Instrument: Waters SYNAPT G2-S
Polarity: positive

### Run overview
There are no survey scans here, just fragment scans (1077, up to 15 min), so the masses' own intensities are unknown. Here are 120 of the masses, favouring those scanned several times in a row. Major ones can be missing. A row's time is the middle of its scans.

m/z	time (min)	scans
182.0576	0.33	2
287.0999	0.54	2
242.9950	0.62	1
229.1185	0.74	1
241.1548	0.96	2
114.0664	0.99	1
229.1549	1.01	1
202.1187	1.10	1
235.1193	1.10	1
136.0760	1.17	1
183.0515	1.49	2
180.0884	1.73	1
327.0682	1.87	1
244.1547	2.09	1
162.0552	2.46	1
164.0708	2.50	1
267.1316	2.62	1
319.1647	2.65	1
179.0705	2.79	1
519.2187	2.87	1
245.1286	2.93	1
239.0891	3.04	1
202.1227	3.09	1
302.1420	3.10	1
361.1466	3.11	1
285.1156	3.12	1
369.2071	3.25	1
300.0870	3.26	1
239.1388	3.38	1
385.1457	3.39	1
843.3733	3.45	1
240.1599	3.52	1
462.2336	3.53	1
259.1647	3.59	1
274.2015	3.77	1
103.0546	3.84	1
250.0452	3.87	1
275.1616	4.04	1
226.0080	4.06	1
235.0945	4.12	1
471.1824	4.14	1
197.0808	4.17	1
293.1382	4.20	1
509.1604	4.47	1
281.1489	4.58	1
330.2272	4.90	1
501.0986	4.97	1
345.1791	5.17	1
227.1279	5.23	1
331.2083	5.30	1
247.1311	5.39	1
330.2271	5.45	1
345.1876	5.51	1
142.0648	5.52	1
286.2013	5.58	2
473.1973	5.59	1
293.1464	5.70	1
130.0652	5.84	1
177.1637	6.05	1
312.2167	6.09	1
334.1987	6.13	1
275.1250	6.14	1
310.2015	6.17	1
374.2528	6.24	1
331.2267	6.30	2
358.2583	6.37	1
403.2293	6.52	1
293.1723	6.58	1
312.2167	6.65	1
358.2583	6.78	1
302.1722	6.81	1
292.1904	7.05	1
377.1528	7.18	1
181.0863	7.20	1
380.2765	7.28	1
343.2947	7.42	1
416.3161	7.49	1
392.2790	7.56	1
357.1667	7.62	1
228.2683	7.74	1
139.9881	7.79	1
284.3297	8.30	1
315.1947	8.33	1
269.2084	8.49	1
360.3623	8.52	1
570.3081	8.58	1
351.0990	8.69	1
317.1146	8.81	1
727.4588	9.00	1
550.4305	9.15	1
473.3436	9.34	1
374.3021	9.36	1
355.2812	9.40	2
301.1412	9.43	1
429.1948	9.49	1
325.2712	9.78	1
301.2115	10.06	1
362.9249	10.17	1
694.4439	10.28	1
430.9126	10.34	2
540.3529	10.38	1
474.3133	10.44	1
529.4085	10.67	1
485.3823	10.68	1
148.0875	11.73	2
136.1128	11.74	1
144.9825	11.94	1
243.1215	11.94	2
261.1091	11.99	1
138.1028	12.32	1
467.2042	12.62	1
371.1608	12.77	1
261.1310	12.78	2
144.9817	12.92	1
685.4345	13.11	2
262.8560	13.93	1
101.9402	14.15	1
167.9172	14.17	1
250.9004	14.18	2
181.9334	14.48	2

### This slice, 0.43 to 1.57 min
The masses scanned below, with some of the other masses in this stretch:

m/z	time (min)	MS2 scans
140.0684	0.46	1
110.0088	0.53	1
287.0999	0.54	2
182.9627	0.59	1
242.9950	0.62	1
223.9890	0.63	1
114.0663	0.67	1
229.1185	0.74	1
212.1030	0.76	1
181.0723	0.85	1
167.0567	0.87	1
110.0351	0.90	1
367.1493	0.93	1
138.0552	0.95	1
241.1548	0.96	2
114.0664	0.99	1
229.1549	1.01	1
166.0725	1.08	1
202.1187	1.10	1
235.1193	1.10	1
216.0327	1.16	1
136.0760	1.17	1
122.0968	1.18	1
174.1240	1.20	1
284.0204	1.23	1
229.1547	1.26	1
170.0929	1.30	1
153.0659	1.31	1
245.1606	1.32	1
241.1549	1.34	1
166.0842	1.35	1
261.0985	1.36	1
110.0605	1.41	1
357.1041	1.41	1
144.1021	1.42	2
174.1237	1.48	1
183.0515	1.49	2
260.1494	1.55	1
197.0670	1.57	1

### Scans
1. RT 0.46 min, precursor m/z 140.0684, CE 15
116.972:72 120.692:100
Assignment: Ion formula C5H11NNaO2+; adduct and structure open. This ion alone may not settle the call. Much of the strong signal is not assigned to this ion. The spectrum may be mixed.

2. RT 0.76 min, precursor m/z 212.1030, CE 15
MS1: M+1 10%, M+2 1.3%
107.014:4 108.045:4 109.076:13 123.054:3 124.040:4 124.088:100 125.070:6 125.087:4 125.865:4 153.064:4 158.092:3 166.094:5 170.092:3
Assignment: Ion C9H14N3O3+, likely [M+H]+ of C9H13N3O3; structure open. Likely class: Carboxylic acids and derivatives.
Peaks: 108.045 C6H6NO+; 109.076 C6H9N2+; 124.088 C6H10N3+ loss of C3H4O3; 125.070 C6H9N2O+ loss of C3H5NO2

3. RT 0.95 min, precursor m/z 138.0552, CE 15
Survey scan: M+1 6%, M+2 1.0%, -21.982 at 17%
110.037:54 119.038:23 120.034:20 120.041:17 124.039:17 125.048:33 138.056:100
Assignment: Ion formula C7H8NO2+; adduct and structure open. May be an in-source fragment.
Peaks: 124.039 C6H6NO2+ loss of CH2; 138.056 C7H8NO2+ precursor

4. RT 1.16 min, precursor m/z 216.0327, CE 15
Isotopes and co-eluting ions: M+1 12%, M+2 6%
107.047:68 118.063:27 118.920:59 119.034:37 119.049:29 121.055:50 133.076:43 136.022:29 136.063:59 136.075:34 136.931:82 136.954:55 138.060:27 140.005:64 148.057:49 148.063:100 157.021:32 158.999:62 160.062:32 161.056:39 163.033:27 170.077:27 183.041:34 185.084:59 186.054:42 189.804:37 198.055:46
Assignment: Ion formula probably C8H10NO4S+. May be an in-source fragment. Much of the strong signal is not assigned to this ion.

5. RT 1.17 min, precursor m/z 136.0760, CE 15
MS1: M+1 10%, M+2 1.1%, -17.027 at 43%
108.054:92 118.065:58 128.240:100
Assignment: Ion formula C8H10NO+; adduct and structure open. May be an in-source fragment. Much of the strong signal is not assigned to this ion.

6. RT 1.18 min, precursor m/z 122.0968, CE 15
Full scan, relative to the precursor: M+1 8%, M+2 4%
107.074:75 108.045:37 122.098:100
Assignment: Ion C8H12N+, likely [M+H]+ of C8H11N; structure open. A better scan would help confirm this.
Structure candidates for C8H11N [M+H]+, most likely first: N,N-Dimethylaniline, CN(C)c1ccccc1 (30%); 2,4-Dimethylaniline, Cc1ccc(N)c(C)c1 (8%); 3,4-Dimethylaniline, Cc1ccc(N)cc1C (7%); something else (55%)

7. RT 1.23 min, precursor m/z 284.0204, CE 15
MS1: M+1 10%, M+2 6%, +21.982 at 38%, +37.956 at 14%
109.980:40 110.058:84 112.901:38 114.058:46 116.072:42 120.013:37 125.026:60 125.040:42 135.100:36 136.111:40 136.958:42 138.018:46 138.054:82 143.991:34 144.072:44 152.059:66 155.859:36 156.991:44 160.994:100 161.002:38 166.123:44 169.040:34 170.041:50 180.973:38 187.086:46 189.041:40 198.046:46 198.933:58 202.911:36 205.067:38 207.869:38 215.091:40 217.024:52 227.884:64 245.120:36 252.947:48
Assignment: Ion formula C9H11NNaO6S+; adduct and structure open. This ion alone may not settle the call. Much of the strong signal is not assigned to this ion.

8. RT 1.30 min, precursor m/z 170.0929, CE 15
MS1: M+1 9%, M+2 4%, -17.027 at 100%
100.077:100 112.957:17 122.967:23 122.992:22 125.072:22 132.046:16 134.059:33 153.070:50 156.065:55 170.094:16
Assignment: Ion formula probably C7H12N3O2+.

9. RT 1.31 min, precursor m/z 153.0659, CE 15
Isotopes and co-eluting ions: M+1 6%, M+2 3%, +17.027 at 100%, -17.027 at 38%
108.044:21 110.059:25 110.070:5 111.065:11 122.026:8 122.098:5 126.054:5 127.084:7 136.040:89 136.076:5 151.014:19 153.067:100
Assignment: Likely N1-Methyl-2-pyridone-5-carboxamide, Cn1cc(C(N)=O)ccc1=O (C7H8N2O2, [M+H]+). Likely class: Pyridines and derivatives.
Peaks: 108.044 C6H6NO+ loss of CH3NO; 110.059 C6H8NO+ loss of HNCO; 126.054 C6H8NO2+ loss of HCN; 136.040 C7H6NO2+ loss of NH3; 153.067 C7H9N2O2+ precursor
Structure candidates for C7H8N2O2 [M+H]+, most likely first: N1-Methyl-2-pyridone-5-carboxamide, Cn1cc(C(N)=O)ccc1=O (81%); something else (19%)

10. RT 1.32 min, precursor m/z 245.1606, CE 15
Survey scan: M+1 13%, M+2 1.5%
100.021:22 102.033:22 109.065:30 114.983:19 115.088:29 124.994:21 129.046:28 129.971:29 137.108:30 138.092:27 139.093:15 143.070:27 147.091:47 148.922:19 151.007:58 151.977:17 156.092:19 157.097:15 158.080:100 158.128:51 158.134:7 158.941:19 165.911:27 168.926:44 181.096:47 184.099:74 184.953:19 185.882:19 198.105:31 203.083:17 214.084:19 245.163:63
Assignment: By mass alone: 158.128 C7H16N3O+, 137.108 C8H13N2+. No confident formula. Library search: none.

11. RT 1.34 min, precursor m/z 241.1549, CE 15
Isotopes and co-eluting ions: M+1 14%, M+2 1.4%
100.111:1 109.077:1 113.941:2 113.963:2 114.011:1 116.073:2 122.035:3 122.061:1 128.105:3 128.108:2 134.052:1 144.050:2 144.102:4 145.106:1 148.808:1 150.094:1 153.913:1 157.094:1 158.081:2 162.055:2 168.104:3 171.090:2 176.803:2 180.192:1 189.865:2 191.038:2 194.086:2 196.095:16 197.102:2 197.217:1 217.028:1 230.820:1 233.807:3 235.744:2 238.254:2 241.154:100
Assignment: Ion formula probably C12H21N2O3+. A better scan would help confirm this.

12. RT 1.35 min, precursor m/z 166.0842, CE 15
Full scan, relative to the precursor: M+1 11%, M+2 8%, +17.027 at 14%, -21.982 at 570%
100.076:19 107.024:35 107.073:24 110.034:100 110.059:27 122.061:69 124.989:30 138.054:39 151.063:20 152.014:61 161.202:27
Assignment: Ion formula probably C7H13NNaO2+. This ion alone may not settle the call.

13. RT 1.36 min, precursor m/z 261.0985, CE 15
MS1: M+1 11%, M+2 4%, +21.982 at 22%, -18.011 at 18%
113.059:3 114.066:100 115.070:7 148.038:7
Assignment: Ion formula probably C12H13N4O3+.
Peaks: 114.066 C4H8N3O+; 148.038 C8H6NO2+

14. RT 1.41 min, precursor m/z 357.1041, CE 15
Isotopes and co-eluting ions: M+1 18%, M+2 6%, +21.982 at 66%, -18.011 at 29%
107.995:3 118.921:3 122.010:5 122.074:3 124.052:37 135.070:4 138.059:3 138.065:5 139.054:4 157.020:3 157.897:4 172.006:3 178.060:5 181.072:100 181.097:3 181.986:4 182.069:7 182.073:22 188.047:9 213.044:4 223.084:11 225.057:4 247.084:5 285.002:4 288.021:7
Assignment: Ion C13H17N4O8+, likely [M+H]+ of C13H16N4O8; structure open. A better scan would help confirm this.
Peaks: 124.052 C5H6N3O+; 138.065 C6H8N3O+; 178.060 C8H8N3O2+; 181.072 C7H9N4O2+; 223.084 C9H11N4O3+; 247.084 C11H11N4O3+

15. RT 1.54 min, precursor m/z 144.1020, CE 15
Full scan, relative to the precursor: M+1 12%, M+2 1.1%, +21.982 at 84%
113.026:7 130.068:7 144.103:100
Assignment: Ion formula C7H14NO2+; adduct and structure open. A better scan would help confirm this.

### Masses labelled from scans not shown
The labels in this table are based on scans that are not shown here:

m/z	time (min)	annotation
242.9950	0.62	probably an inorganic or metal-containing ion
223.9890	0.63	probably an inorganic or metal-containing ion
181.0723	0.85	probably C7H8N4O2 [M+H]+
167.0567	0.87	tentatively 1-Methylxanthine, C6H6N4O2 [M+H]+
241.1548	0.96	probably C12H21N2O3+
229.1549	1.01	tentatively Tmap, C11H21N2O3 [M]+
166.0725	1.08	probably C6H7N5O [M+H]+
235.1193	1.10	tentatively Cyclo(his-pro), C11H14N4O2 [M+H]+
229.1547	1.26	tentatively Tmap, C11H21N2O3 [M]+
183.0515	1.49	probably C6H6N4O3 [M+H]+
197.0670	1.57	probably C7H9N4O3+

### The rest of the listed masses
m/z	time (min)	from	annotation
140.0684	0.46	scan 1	probably C5H11NNaO2+ (the spectrum may be mixed)
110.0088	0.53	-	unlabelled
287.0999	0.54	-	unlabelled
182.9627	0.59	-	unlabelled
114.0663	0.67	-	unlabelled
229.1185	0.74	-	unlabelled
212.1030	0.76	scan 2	probably C9H13N3O3 [M+H]+
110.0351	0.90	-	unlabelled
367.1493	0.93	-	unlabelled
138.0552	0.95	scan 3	C7H8NO2+
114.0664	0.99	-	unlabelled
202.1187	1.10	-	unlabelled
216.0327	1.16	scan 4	tentatively C8H10NO4S+ (the spectrum may be mixed)
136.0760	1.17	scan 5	probably C8H10NO+ (the spectrum may be mixed)
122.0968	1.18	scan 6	probably C8H11N [M+H]+
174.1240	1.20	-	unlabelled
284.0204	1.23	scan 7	probably C9H11NNaO6S+ (the spectrum may be mixed)
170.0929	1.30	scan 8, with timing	probably [M+NH4]+ of the molecule that gives 153.0659 (likely N1-Methyl-2-pyridone-5-carboxamide)
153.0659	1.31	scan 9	likely N1-Methyl-2-pyridone-5-carboxamide, C7H8N2O2 [M+H]+
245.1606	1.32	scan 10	unlabelled
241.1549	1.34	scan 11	tentatively C12H21N2O3+
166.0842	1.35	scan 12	tentatively C7H13NNaO2+
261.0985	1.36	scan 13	tentatively C12H13N4O3+
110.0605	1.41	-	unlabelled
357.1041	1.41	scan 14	probably C13H16N4O8 [M+H]+
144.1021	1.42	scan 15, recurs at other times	probably C7H14NO2+ (perhaps background, or a peak's tail)
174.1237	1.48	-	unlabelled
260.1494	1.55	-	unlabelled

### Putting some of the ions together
- At 1.31 min, 2 masses probably come from one molecule, likely N1-Methyl-2-pyridone-5-carboxamide (C7H8N2O2): 153.0659 [M+H]+ and 170.0929 [M+NH4]+.